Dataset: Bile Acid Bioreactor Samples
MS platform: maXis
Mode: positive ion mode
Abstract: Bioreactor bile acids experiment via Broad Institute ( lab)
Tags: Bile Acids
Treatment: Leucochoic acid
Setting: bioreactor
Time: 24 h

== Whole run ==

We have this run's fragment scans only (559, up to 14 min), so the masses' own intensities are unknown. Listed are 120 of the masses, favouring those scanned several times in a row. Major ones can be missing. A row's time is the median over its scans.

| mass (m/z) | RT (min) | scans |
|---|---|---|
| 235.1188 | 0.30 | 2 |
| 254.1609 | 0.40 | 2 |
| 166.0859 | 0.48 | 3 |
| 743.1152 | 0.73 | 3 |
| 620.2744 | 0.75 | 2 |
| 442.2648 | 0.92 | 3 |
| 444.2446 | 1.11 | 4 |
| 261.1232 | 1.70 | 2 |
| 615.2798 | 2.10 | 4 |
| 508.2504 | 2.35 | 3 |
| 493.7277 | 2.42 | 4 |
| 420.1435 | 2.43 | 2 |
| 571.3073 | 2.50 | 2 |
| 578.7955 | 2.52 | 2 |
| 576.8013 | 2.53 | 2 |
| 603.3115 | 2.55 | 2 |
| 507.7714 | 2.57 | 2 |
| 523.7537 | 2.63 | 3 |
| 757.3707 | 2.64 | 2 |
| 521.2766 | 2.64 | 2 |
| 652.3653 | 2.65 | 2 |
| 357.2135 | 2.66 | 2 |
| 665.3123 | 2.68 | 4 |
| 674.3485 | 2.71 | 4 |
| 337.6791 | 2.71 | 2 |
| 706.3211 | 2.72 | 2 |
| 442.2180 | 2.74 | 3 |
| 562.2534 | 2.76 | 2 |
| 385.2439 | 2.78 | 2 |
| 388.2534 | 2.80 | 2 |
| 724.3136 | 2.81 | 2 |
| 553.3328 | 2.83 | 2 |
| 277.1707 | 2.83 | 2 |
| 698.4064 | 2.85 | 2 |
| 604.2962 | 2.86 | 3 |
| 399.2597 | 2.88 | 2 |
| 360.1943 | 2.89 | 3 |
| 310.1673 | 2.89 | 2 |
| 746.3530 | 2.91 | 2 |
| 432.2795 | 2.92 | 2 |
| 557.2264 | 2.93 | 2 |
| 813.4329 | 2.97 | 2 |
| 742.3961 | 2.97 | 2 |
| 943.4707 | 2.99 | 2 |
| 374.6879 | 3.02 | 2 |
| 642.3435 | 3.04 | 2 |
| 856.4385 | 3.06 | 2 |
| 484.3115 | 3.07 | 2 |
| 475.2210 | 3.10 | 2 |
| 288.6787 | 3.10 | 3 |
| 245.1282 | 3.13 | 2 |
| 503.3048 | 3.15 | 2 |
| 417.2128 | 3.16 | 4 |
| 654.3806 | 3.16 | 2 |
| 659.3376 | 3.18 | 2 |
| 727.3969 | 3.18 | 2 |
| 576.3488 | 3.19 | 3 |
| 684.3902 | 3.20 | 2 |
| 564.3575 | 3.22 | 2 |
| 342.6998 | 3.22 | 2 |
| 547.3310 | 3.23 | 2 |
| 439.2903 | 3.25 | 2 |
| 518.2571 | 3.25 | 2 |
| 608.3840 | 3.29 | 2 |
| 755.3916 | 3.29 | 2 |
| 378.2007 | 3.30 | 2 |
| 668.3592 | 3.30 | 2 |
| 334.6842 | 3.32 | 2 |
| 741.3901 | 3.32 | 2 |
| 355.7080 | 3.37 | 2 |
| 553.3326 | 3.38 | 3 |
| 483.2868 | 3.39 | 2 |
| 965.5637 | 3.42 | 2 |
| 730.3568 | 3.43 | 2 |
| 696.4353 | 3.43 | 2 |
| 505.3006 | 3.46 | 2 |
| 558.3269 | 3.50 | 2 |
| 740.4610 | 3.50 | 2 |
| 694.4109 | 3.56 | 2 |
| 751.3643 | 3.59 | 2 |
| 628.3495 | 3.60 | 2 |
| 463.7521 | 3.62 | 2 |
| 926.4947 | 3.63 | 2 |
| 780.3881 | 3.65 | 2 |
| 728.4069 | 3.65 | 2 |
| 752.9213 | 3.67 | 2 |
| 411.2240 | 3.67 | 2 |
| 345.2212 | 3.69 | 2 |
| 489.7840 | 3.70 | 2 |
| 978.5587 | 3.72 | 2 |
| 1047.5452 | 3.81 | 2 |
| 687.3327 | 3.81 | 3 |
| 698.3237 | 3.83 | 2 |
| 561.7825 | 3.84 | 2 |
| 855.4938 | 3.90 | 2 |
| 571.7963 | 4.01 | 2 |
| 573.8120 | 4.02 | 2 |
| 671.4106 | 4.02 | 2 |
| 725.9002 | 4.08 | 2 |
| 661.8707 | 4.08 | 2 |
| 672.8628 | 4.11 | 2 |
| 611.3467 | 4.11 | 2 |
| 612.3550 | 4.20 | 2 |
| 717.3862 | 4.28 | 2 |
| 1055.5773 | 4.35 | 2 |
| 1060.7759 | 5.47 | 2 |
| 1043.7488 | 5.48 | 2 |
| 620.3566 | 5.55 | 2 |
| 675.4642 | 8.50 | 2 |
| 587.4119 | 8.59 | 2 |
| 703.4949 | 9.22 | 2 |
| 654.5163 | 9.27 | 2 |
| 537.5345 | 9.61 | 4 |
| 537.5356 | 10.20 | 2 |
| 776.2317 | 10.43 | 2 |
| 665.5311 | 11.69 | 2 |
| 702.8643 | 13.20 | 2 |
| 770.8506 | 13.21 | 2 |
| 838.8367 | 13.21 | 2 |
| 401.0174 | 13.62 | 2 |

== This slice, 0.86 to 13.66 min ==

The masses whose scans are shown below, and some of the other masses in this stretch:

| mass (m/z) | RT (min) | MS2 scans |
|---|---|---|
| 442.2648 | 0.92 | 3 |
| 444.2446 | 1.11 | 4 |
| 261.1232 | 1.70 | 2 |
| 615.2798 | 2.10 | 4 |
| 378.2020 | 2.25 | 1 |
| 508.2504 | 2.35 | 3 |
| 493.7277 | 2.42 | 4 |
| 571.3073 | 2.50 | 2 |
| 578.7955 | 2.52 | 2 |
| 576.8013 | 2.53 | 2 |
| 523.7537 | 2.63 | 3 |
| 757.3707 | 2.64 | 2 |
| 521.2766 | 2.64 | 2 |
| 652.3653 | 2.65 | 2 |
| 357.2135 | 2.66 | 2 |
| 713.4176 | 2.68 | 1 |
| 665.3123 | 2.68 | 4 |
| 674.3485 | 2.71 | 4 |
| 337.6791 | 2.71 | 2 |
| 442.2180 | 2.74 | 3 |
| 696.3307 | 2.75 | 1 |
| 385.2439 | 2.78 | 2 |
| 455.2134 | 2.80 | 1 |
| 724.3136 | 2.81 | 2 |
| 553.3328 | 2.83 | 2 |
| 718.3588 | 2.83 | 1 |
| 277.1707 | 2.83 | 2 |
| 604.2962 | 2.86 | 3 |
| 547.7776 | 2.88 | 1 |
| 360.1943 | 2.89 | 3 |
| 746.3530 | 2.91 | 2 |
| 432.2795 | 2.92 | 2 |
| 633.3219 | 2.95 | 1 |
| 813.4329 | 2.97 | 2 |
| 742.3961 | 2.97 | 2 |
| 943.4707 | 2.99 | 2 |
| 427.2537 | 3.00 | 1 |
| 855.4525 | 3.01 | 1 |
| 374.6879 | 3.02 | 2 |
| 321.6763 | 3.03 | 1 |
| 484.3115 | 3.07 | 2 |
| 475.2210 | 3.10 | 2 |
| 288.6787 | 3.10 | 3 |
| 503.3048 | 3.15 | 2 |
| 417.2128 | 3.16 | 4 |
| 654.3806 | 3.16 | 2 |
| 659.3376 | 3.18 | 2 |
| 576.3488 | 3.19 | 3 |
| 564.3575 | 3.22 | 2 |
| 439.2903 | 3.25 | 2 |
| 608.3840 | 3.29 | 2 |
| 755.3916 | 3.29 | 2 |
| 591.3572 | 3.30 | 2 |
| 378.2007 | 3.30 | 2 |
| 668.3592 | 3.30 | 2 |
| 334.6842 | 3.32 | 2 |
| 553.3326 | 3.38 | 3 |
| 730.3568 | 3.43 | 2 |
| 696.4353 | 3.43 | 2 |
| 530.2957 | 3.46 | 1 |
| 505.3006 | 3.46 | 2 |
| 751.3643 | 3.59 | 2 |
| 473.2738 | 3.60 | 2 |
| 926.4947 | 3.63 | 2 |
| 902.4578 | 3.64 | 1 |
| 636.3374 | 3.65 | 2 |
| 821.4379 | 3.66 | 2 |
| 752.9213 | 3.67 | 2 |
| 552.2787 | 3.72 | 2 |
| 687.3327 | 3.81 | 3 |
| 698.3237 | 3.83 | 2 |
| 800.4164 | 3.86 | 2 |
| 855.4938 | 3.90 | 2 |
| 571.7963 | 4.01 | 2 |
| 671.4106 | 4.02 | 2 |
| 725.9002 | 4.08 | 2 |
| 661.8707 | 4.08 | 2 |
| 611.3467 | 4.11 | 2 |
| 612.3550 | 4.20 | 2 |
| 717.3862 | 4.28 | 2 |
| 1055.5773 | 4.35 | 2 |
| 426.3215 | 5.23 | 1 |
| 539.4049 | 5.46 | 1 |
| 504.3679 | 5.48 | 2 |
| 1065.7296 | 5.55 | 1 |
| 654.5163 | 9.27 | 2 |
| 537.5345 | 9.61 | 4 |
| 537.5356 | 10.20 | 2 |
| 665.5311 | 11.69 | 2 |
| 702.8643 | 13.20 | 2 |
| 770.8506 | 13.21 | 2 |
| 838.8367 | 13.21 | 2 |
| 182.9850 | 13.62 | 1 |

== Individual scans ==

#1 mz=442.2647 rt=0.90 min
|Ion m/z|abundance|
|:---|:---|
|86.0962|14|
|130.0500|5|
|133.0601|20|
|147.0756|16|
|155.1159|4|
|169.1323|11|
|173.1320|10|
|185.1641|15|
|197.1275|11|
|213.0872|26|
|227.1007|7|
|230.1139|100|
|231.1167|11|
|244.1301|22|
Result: C20H36N5O6+; most likely C20H35N5O6 as [M+H]+. No structure assigned.
Ranked candidates for C20H35N5O6 [M+H]+: 0.08 CCC(C)C(N)C(=O)NC(C(=O)N1CCCC1C(=O)NC(CC(N)=O)C(=O)O)C(C)C (in silico); 0.04 CC(C)CC(N)C(=O)NC(C(=O)N1CCCC1C(=O)NC(CC(N)=O)C(=O)O)C(C)C (in silico); 0.88 other
Peaks: 86.0962: C5H12N+; 130.0500: C5H8NO3+; 133.0601: C4H9N2O3+; 147.0756: C5H11N2O3+; 169.1323: C9H17N2O+; 173.1320: C13H17+; 185.1641: C10H21N2O+; 197.1275: C10H17N2O2+; 213.0872: C9H13N2O4+; 230.1139: C9H16N3O4+; 244.1301: C10H18N3O4+ (C10H18N2O2 lost)

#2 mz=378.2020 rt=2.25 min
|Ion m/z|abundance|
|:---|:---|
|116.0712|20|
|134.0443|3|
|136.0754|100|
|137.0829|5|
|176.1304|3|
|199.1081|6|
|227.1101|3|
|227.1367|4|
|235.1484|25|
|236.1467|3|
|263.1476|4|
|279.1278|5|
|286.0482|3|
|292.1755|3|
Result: [M+H]+ of C19H27N3O5; probably Tyr-Val-Pro, CC(C)C(NC(=O)C(N)Cc1ccc(O)cc1)C(=O)N1CCCC1C(=O)O or a near isomer. Likely class: Carboxylic acids and derivatives.
Peaks: 116.0712: C5H10NO2+; 136.0754: C8H10NO+; 199.1081: C9H15N2O3+ (C10H13NO2 lost); 227.1367: C11H19N2O3+ (C8H9NO2 lost); 235.1484: C18H19+

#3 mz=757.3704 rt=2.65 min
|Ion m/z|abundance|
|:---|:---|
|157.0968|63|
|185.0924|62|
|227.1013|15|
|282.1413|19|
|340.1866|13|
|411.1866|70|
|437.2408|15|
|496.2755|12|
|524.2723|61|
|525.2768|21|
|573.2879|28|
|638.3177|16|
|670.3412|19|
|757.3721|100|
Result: C32H53N8O13+; most likely C32H52N8O13 as [M+H]+. No structure assigned.
Peaks: 157.0968: C7H13N2O2+; 185.0924: C8H13N2O3+; 670.3412: C29H48N7O11+ (C3H5NO2 lost); 757.3721: precursor

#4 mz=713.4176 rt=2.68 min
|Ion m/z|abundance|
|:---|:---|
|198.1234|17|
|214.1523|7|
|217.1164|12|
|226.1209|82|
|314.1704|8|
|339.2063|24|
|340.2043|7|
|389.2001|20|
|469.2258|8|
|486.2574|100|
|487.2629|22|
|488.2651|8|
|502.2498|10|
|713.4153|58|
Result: C32H57N8O10+; most likely C32H56N8O10 as [M+H]+. No structure assigned. Likely class: Carboxylic acids and derivatives.
Ranked candidates for C32H56N8O10 [M+H]+: 0.08 CC(C)CC(NC(=O)C(CCC(N)=O)NC(=O)C1CCCN1C(=O)C(NC(=O)C(N)CCCCN)C(C)C)C(=O)NC(CCC(=O)O)C(=O)O (in silico); 0.03 CCC(C)C(NC(=O)C(CCC(N)=O)NC(=O)C1CCCN1C(=O)C(NC(=O)C(N)CCCCN)C(C)C)C(=O)NC(CCC(=O)O)C(=O)O (in silico); 0.89 other
Peaks: 198.1234: C9H16N3O2+; 486.2574: C21H36N5O8+; 502.2498: C21H36N5O9+; 713.4153: precursor

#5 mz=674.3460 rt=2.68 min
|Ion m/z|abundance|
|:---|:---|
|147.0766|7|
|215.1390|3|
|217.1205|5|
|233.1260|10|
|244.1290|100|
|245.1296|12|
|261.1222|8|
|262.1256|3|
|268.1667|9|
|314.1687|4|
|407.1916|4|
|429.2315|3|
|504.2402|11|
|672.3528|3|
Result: C32H48N7O9+; most likely C32H47N7O9 as [M+H]+. No structure assigned.
Ranked candidates for C32H47N7O9 [M+H]+: 0.51 CC(N)C(=O)NC(C(=O)N1CCCC1C(=O)NC(Cc1ccc(O)cc1)C(=O)N1CCCC1C(=O)NC(CCC(N)=O)C(=O)O)C(C)C; 0.49 other
Peaks: 147.0766: C5H11N2O3+

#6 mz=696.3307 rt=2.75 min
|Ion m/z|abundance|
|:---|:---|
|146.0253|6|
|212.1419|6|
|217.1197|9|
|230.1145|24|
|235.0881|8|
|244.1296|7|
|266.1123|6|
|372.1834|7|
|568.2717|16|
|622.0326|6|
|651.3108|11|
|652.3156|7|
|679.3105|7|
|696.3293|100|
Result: Comes out with scan 5, and together they fit one molecule, C32H47N7O9, as [M+H]+ there and [M+Na]+ here. That would make the ion C32H47N7NaO9+.
Peaks: 651.3108: C31H44N6NaO8+ (CH3NO lost); 679.3105: C32H44N6NaO9+ (NH3 lost); 696.3293: precursor

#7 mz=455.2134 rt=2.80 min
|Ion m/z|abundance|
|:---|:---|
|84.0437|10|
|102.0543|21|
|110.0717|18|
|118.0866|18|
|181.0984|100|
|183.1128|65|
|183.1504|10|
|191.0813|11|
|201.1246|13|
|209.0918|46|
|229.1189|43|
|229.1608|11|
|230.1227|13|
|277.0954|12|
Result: Ion formula C20H31N4O8+; adduct and structure open.
Peaks: 84.0437: C4H6NO+; 102.0543: C4H8NO2+; 110.0717: C5H8N3+; 118.0866: C5H12NO2+; 181.0984: C9H13N2O2+; 183.1128: C9H15N2O2+; 183.1504: C10H19N2O+; 191.0813: C10H11N2O2+; 201.1246: C9H17N2O3+; 209.0918: C10H13N2O3+; 229.1189: C10H17N2O4+; 229.1608: C16H21O+

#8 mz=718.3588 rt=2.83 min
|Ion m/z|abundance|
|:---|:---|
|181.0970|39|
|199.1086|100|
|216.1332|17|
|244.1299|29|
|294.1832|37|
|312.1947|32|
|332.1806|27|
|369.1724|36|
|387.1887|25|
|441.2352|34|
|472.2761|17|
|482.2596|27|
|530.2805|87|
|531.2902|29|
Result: C30H52N7O13+; most likely C30H51N7O13 as [M+H]+. No structure assigned. Likely class: Polypeptides.
Peaks: 181.0970: C9H13N2O2+; 199.1086: C9H15N2O3+; 216.1332: C9H18N3O3+

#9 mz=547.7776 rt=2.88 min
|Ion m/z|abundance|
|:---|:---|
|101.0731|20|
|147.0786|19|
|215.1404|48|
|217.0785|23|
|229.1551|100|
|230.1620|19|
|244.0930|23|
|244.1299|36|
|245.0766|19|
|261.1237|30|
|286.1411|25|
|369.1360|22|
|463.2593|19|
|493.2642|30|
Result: No confident match or formula.

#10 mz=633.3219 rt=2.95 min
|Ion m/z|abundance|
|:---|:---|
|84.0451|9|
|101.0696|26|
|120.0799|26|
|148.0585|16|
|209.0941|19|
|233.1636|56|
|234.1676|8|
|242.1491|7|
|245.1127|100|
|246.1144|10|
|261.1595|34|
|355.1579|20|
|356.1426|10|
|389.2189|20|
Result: C30H45N6O9+; most likely C30H44N6O9 as [M+H]+. No structure assigned. Likely class: Polypeptides.
Ranked candidates for C30H44N6O9 [M+H]+: 0.10 CC(C)CC(NC(=O)C(N)Cc1ccccc1)C(=O)NC(CCC(N)=O)C(=O)N1CCCC1C(=O)NC(CCC(=O)O)C(=O)O (in silico); 0.03 CCC(C)C(NC(=O)C(N)Cc1ccccc1)C(=O)NC(CCC(N)=O)C(=O)N1CCCC1C(=O)NC(CCC(=O)O)C(=O)O (in silico); 0.87 other
Peaks: 84.0451: C4H6NO+; 120.0799: C8H10N+; 233.1636: C14H21N2O+; 242.1491: C11H20N3O3+; 261.1595: C15H21N2O2+

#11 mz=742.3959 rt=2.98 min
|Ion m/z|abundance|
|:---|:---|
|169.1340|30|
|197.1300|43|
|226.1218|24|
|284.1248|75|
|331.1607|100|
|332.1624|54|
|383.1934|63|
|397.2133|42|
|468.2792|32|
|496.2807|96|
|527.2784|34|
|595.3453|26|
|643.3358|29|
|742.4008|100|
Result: Tentatively CCC(C)C(NC(=O)C(CCC(=O)O)NC(=O)CNC(=O)C1CCCN1C(=O)C(N)C(C)C)C(=O)NC(C(=O)NC(CCC(=O)O)C(=O)O)C(C)C or a related isomer (C33H55N7O12, [M+H]+).
Ranked candidates for C33H55N7O12 [M+H]+: 0.29 CCC(C)C(NC(=O)C(CCC(=O)O)NC(=O)CNC(=O)C1CCCN1C(=O)C(N)C(C)C)C(=O)NC(C(=O)NC(CCC(=O)O)C(=O)O)C(C)C; 0.71 other
Peaks: 169.1340: C9H17N2O+; 226.1218: C15H16NO+; 742.4008: precursor

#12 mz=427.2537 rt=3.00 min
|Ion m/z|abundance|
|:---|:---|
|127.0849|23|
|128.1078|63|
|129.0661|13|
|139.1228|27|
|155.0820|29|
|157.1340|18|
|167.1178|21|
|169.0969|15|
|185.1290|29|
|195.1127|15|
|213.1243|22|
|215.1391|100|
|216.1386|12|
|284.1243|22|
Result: C20H35N4O6+; most likely C20H34N4O6 as [M+H]+. No structure assigned. This scan alone may not settle the call.
Peaks: 127.0849: C6H11N2O+; 128.1078: C7H14NO+; 129.0661: C5H9N2O2+; 139.1228: C8H15N2+; 155.0820: C7H11N2O2+; 157.1340: C8H17N2O+; 167.1178: C9H15N2O+; 169.0969: C8H13N2O2+; 185.1290: C9H17N2O2+; 195.1127: C10H15N2O2+; 213.1243: C10H17N2O3+; 215.1391: C10H19N2O3+; 216.1386: C14H18NO+; 284.1243: C12H18N3O5+ (C8H17NO lost)

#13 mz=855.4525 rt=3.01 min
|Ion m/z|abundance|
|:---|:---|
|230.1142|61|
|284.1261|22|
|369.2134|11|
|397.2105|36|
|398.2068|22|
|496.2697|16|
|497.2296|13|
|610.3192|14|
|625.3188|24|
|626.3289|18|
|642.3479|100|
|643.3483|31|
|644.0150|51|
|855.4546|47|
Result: Unassigned.

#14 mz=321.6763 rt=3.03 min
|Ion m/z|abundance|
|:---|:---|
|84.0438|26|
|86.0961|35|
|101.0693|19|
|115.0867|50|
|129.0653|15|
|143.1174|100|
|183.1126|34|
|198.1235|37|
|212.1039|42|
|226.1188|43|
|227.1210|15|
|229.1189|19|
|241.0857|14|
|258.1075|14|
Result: Small ions: 115.0867 C5H11N2O+, 101.0693 C4H9N2O+, 86.0961 C5H12N+.

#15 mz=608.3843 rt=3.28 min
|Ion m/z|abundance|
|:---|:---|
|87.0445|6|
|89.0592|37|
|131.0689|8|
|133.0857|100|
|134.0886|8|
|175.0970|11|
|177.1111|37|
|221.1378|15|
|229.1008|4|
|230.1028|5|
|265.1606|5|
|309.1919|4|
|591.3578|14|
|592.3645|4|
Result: Level 3: C26H54O14 | [M+NH4]+ | HO-PEG13-OH or isomer | OCCOCCOCCOCCOCCOCCOCCOCCOCCOCCOCCOCCOCCO.
Peaks: 87.0445: C4H7O2+; 89.0592: C4H9O2+; 133.0857: C6H13O3+; 177.1111: C8H17O4+; 221.1378: C10H21O5+; 309.1919: C14H29O7+

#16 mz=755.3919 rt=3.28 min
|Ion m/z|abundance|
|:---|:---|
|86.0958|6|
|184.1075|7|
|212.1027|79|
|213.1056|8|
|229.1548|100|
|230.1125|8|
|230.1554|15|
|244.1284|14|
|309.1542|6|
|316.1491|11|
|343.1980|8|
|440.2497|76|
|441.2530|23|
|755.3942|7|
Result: C33H55N8O12+; most likely C33H54N8O12 as [M+H]+. No structure assigned.
Peaks: 86.0958: C5H12N+; 184.1075: C8H14N3O2+; 212.1027: C9H14N3O3+; 229.1548: C11H21N2O3+; 755.3942: precursor

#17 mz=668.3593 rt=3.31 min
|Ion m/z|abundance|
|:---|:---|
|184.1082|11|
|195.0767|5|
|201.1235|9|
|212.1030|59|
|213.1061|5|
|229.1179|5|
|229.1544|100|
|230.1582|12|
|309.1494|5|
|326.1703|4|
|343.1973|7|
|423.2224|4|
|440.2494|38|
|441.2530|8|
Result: C30H50N7O10+; most likely C30H49N7O10 as [M+H]+. No structure assigned.
Peaks: 184.1082: C8H14N3O2+; 195.0767: C9H11N2O3+; 201.1235: C9H17N2O3+; 212.1030: C9H14N3O3+; 229.1544: C11H21N2O3+

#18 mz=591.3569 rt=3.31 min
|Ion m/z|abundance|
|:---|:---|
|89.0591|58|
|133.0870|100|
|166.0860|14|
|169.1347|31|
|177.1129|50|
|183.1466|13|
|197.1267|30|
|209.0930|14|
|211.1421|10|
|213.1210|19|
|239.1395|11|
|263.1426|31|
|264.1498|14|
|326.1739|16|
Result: Elutes with scan 15, and together they fit one molecule, C26H54O14, as [M+NH4]+ there and [M+H]+ here. [M+H]+ of C26H54O14, probably HO-PEG13-OH, OCCOCCOCCOCCOCCOCCOCCOCCOCCOCCOCCOCCOCCO.
Ranked candidates for C26H54O14 [M+H]+: 0.83 HO-PEG13-OH, OCCOCCOCCOCCOCCOCCOCCOCCOCCOCCOCCOCCOCCO; 0.17 other
Peaks: 89.0591: C4H9O2+; 133.0870: C6H13O3+; 177.1129: C8H17O4+; 263.1426: C19H19O+

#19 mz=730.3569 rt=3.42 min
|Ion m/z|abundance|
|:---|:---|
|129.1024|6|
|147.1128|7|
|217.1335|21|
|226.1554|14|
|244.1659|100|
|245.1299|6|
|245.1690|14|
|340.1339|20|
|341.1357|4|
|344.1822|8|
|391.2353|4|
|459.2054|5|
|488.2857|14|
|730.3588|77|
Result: C35H52N7O8S+; most likely C35H51N7O8S as [M+H]+. No structure assigned.
Ranked candidates for C35H51N7O8S [M+H]+: 0.23 CSCCC(NC(=O)C1CCC(=O)N1)C(=O)N1CCCC1C(=O)NC(Cc1ccccc1)C(=O)N1CCCC1C(=O)NC(CCCCN)C(=O)O (in silico); 0.77 other
Peaks: 129.1024: C6H13N2O+; 147.1128: C6H15N2O2+; 217.1335: C13H17N2O+; 226.1554: C11H20N3O2+; 244.1659: C11H22N3O3+; 730.3588: precursor

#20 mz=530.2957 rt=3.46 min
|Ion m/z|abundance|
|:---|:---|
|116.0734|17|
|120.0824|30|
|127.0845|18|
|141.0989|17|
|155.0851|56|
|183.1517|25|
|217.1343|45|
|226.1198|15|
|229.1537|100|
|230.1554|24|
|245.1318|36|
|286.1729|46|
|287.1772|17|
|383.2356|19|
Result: C27H40N5O6+; most likely C27H39N5O6 as [M+H]+. No structure assigned. Likely class: Polypeptides.
Peaks: 120.0824: C8H10N+; 155.0851: C12H11+; 217.1343: C13H17N2O+; 226.1198: C10H16N3O3+; 229.1537: C11H21N2O3+; 245.1318: C19H17+

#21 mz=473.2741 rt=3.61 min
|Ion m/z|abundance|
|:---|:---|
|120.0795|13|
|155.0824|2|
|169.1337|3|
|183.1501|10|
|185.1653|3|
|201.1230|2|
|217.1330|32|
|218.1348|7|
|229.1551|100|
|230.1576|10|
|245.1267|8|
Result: Ion formula C25H37N4O5+; adduct and structure open. Likely class: Polypeptides.
Peaks: 120.0795: C8H10N+; 183.1501: C10H19N2O+; 217.1330: C13H17N2O+; 229.1551: C11H21N2O3+

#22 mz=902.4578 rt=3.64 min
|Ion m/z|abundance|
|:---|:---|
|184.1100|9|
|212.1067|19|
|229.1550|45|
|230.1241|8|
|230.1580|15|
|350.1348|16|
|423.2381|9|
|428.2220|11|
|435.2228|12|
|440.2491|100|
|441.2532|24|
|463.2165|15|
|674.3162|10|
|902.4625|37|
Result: C42H64N9O13+; most likely C42H63N9O13 as [M+H]+. No structure assigned.
Ranked candidates for C42H63N9O13 [M+H]+: 0.27 CCC(C)C(NC(=O)C1CCCN1C(=O)C(CC(N)=O)NC(=O)C1CCCN1C(=O)C(NC(=O)C(CC(=O)O)NC(=O)C(CO)NC(=O)C(N)Cc1ccccc1)C(C)CC)C(=O)O; 0.73 other
Peaks: 212.1067: C14H14NO+; 229.1550: C11H21N2O3+; 230.1241: C8H16N5O3+; 902.4625: precursor

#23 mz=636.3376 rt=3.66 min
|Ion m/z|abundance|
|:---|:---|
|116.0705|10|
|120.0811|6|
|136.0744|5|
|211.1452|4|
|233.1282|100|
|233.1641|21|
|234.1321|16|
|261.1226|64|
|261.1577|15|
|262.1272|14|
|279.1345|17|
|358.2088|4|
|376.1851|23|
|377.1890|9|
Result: C34H46N5O7+; most likely C34H45N5O7 as [M+H]+. No structure assigned.
Ranked candidates for C34H45N5O7 [M+H]+: 0.07 CCC(C)C(NC(=O)C(N)Cc1ccccc1)C(=O)N1CCCC1C(=O)NC(Cc1ccc(O)cc1)C(=O)N1CCCC1C(=O)O (in silico); 0.05 CC(C)CC(NC(=O)C(N)Cc1ccccc1)C(=O)N1CCCC1C(=O)NC(Cc1ccc(O)cc1)C(=O)N1CCCC1C(=O)O (in silico); 0.88 other
Peaks: 116.0705: C5H10NO2+; 120.0811: C8H10N+; 211.1452: C11H19N2O2+; 233.1282: C13H17N2O2+; 233.1641: C14H21N2O+; 261.1226: C14H17N2O3+

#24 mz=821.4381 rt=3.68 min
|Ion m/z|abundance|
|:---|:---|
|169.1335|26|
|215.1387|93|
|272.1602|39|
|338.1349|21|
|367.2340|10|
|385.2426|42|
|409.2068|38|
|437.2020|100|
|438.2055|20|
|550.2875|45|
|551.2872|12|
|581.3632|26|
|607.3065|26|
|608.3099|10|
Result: C38H61N8O12+; most likely C38H60N8O12 as [M+H]+. No structure assigned.
Ranked candidates for C38H60N8O12 [M+H]+: 0.20 CC(C)CC(NC(=O)C(NC(=O)C1CCCN1C(=O)C(CCC(=O)O)NC(=O)C1CCC(=O)N1)C(C)C)C(=O)NCC(=O)N1CCCC1C(=O)NC(C(=O)O)C(C)C (in silico); 0.80 other
Peaks: 169.1335: C9H17N2O+

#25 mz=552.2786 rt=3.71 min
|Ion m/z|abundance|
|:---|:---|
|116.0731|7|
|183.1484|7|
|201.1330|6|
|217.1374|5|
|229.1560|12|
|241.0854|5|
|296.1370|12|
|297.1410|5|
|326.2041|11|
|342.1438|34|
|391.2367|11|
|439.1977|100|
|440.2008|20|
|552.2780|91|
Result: C27H39N5NaO6+; most likely C27H39N5O6 as [M+Na]+. No structure assigned. Likely class: Polypeptides.
Ranked candidates for C27H39N5O6 [M+Na]+: 0.48 CCC(C)C(NC(=O)C1CCCN1C(=O)C(Cc1ccccc1)NC(=O)C1CCCN1C(=O)CN)C(=O)O; 0.11 CC(C)CC(NC(=O)C1CCCN1C(=O)C(Cc1ccccc1)NC(=O)C1CCCN1C(=O)CN)C(=O)O; 0.41 other

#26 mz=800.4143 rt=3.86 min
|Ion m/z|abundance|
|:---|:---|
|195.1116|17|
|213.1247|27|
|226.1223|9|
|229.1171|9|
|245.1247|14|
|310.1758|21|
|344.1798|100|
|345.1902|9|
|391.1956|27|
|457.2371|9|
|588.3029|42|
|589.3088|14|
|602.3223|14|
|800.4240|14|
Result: C39H58N7O11+; most likely C39H57N7O11 as [M+H]+. No structure assigned.
Peaks: 195.1116: C10H15N2O2+; 213.1247: C10H17N2O3+; 226.1223: C15H16NO+; 245.1247: C9H17N4O4+; 800.4240: precursor

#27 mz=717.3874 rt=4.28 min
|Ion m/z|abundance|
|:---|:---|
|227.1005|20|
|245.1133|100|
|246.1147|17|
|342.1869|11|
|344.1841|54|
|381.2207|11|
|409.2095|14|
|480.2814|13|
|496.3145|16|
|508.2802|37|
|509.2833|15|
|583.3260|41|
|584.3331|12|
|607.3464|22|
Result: Unassigned.

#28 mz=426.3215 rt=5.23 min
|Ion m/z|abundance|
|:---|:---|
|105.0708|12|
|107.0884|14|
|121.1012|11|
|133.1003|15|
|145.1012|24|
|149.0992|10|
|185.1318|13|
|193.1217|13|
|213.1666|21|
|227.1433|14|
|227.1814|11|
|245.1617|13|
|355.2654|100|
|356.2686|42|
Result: [M+NH4]+ of C24H40O5; probably cholic acid, CC(CCC(=O)O)C1CCC2C3C(O)CC4CC(O)CCC4(C)C3CC(O)C12C or a near isomer. Likely class: Steroids and steroid derivatives.
Ranked candidates for C24H40O5 [M+NH4]+: 0.05 avicholic acid, CC(CCC(=O)O)C1C(O)CC2C3C(O)CC4CC(O)CCC4(C)C3CCC21C; 0.05 cholic acid, CC(CCC(=O)O)C1CCC2C3C(O)CC4CC(O)CCC4(C)C3CC(O)C12C; 0.90 other
Peaks: 105.0708: C8H9+; 121.1012: C9H13+; 133.1003: C10H13+; 145.1012: C11H13+; 185.1318: C14H17+; 193.1217: C12H17O2+; 227.1433: C16H19O+; 227.1814: C17H23+; 355.2654: C24H35O2+

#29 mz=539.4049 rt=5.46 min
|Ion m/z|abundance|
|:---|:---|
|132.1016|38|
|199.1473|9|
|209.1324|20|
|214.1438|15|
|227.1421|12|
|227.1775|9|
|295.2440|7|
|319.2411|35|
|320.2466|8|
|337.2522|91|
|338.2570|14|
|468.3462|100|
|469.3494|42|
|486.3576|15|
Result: [M+NH4]+ of C30H51NO6. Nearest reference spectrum Ile-CA, CCC(C)C(NC(=O)CCC(C)C1CCC2C3C(O)CC4CC(O)CCC4(C)C3CC(O)C12C)C(=O)O; the fit is partial, so an isomer is as likely.
Peaks: 132.1016: C6H14NO2+; 199.1473: C15H19+; 209.1324: C16H17+; 214.1438: C11H20NO3+; 227.1421: C16H19O+; 319.2411: C19H31N2O2+; 337.2522: C19H33N2O3+; 468.3462: C30H46NO3+; 486.3576: C30H48NO4+ (2 H2O + NH3 lost)

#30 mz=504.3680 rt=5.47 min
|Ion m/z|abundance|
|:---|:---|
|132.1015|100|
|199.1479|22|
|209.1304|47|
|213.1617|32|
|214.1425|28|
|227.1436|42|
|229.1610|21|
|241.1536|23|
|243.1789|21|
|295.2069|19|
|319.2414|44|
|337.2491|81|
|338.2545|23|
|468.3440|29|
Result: Ion formula C30H50NO5+; adduct and structure open.
Peaks: 132.1015: C6H14NO2+; 199.1479: C15H19+; 209.1304: C16H17+; 213.1617: C16H21+; 214.1425: C11H20NO3+; 227.1436: C16H19O+; 229.1610: C16H21O+; 468.3440: C30H46NO3+ (2 H2O lost)

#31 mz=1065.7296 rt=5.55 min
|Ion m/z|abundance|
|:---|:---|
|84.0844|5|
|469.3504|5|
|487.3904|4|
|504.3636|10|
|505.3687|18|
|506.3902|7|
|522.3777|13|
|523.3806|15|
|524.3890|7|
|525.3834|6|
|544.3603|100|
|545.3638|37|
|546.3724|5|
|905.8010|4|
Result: Ion formula C60H102N2NaO12+; adduct and structure open. Much of the strong signal is not assigned to this ion.

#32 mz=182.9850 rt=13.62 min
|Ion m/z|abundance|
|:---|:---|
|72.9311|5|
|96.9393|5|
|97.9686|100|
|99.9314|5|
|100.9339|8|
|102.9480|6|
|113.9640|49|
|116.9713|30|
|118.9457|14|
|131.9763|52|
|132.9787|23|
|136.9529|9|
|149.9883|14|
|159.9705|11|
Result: Likely inorganic or metal-containing ion.

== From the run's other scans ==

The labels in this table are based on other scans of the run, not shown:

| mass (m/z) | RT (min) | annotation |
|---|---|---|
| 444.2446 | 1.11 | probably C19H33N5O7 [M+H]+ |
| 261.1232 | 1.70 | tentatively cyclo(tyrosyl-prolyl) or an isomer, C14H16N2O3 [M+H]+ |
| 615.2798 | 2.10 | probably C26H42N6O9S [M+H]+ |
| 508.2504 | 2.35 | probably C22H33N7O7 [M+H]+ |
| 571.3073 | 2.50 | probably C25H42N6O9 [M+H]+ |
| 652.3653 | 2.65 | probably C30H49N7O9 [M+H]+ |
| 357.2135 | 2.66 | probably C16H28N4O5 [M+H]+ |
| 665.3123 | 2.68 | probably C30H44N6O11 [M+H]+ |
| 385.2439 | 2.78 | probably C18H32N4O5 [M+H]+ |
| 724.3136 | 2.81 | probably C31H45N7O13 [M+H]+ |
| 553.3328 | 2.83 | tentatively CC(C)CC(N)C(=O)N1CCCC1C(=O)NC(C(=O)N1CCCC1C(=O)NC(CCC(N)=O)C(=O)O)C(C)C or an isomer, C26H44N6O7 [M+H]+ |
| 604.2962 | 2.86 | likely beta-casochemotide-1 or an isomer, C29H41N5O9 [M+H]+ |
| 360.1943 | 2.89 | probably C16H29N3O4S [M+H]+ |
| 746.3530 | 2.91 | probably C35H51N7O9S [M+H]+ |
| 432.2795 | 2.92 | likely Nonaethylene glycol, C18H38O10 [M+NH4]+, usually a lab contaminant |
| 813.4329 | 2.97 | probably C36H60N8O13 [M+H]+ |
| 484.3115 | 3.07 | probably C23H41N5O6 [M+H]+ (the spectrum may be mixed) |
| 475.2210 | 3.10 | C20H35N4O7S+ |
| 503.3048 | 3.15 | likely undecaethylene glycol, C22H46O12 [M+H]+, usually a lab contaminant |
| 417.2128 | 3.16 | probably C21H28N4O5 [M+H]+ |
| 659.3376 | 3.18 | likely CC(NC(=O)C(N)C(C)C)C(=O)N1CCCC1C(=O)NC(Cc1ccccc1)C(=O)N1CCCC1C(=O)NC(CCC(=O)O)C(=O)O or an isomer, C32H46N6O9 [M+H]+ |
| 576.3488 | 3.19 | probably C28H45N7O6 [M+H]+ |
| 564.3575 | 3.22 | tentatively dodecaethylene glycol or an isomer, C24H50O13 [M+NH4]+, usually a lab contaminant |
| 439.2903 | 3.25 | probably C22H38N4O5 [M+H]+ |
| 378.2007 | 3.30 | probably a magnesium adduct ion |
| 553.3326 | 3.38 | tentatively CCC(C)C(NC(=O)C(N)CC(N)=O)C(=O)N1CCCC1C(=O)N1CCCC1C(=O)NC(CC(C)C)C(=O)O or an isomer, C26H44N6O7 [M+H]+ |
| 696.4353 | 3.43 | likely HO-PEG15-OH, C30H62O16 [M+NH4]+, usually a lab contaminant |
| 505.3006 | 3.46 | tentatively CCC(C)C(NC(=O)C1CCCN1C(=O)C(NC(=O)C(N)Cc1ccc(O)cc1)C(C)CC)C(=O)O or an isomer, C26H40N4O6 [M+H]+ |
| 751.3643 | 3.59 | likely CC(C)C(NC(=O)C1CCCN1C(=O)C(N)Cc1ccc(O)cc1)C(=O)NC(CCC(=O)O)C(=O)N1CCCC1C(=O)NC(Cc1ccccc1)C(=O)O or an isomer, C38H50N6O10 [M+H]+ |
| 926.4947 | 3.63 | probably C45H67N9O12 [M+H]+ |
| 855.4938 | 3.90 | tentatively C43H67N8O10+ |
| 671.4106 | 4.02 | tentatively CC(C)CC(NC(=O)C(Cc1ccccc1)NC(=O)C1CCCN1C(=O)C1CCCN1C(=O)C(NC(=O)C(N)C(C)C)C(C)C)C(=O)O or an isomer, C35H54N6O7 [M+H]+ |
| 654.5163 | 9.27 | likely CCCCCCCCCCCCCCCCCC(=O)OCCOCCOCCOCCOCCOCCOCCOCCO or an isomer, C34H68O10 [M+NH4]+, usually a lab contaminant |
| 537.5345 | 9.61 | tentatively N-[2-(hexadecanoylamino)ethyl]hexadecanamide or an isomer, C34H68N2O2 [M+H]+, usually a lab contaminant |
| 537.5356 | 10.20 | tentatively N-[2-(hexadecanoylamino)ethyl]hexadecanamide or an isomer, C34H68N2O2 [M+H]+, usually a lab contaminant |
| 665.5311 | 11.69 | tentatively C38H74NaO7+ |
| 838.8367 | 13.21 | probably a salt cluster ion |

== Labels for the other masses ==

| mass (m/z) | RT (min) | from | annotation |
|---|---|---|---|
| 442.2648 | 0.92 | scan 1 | probably C20H35N5O6 [M+H]+ |
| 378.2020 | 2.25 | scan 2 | likely Tyr-Val-Pro or an isomer, C19H27N3O5 [M+H]+ |
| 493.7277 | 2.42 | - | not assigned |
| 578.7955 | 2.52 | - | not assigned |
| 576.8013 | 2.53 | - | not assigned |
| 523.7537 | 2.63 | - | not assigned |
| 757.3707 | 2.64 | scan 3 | probably C32H52N8O13 [M+H]+ |
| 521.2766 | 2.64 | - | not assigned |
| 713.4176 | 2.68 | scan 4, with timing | probably [2M+H]+ of the molecule that gives 357.2135 (C16H28N4O5) |
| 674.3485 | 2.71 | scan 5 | probably C32H47N7O9 [M+H]+ |
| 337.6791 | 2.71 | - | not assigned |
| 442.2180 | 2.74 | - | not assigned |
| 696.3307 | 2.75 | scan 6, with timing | probably [M+Na]+ of the molecule that gives 674.3485 (C32H47N7O9) |
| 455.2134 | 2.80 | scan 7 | C20H31N4O8+ |
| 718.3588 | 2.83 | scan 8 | probably C30H51N7O13 [M+H]+ |
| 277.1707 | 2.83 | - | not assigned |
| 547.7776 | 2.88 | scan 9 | not assigned |
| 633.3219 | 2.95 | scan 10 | probably C30H44N6O9 [M+H]+ |
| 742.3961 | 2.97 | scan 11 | tentatively CCC(C)C(NC(=O)C(CCC(=O)O)NC(=O)CNC(=O)C1CCCN1C(=O)C(N)C(C)C)C(=O)NC(C(=O)NC(CCC(=O)O)C(=O)O)C(C)C or an isomer, C33H55N7O12 [M+H]+ |
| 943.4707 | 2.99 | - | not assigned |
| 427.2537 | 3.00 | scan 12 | probably C20H34N4O6 [M+H]+ |
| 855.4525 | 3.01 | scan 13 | not assigned |
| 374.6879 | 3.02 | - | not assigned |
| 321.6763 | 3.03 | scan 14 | not assigned |
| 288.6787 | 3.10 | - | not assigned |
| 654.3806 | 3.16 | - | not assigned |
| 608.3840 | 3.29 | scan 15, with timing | probably [M+NH4]+ of the molecule that gives 591.3572 (likely HO-PEG13-OH), usually a lab contaminant |
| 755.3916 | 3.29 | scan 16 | probably C33H54N8O12 [M+H]+ |
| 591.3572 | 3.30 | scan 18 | likely HO-PEG13-OH, C26H54O14 [M+H]+, usually a lab contaminant |
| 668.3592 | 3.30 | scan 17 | probably C30H49N7O10 [M+H]+ |
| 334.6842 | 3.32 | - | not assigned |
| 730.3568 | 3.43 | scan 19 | probably C35H51N7O8S [M+H]+ |
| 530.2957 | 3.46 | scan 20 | probably C27H39N5O6 [M+H]+ |
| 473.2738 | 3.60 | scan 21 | C25H37N4O5+ |
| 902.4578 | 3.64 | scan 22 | probably C42H63N9O13 [M+H]+ |
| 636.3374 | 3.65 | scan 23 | probably C34H45N5O7 [M+H]+ |
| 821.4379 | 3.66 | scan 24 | probably C38H60N8O12 [M+H]+ |
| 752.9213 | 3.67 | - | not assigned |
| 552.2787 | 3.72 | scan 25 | probably C27H39N5O6 [M+Na]+ |
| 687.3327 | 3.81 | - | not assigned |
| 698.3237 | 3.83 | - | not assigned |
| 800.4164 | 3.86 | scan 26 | probably C39H57N7O11 [M+H]+ |
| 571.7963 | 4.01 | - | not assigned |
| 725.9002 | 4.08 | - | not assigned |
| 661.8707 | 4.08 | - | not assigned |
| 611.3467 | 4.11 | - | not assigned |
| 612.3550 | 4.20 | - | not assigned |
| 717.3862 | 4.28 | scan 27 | not assigned |
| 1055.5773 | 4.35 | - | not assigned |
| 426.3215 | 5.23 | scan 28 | likely cholic acid or an isomer, C24H40O5 [M+NH4]+ |
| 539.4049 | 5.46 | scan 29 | tentatively Ile-CA or an isomer, C30H51NO6 [M+NH4]+ |
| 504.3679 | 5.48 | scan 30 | C30H50NO5+ |
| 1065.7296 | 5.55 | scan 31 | probably C60H102N2NaO12+ (the spectrum may be mixed) |
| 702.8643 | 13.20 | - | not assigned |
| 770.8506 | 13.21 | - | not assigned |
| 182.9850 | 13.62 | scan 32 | probably an inorganic or metal-containing ion |

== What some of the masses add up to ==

- At 2.66 min, 2 masses probably come from one molecule, C16H28N4O5: 357.2135 [M+H]+ and 713.4176 [2M+H]+.
- At 2.71 min, 2 masses probably come from one molecule, C32H47N7O9: 674.3485 [M+H]+ and 696.3307 [M+Na]+.
- At 3.30 min, 2 masses probably come from one molecule, likely HO-PEG13-OH (C26H54O14), usually a lab contaminant: 591.3572 [M+H]+ and 608.3840 [M+NH4]+.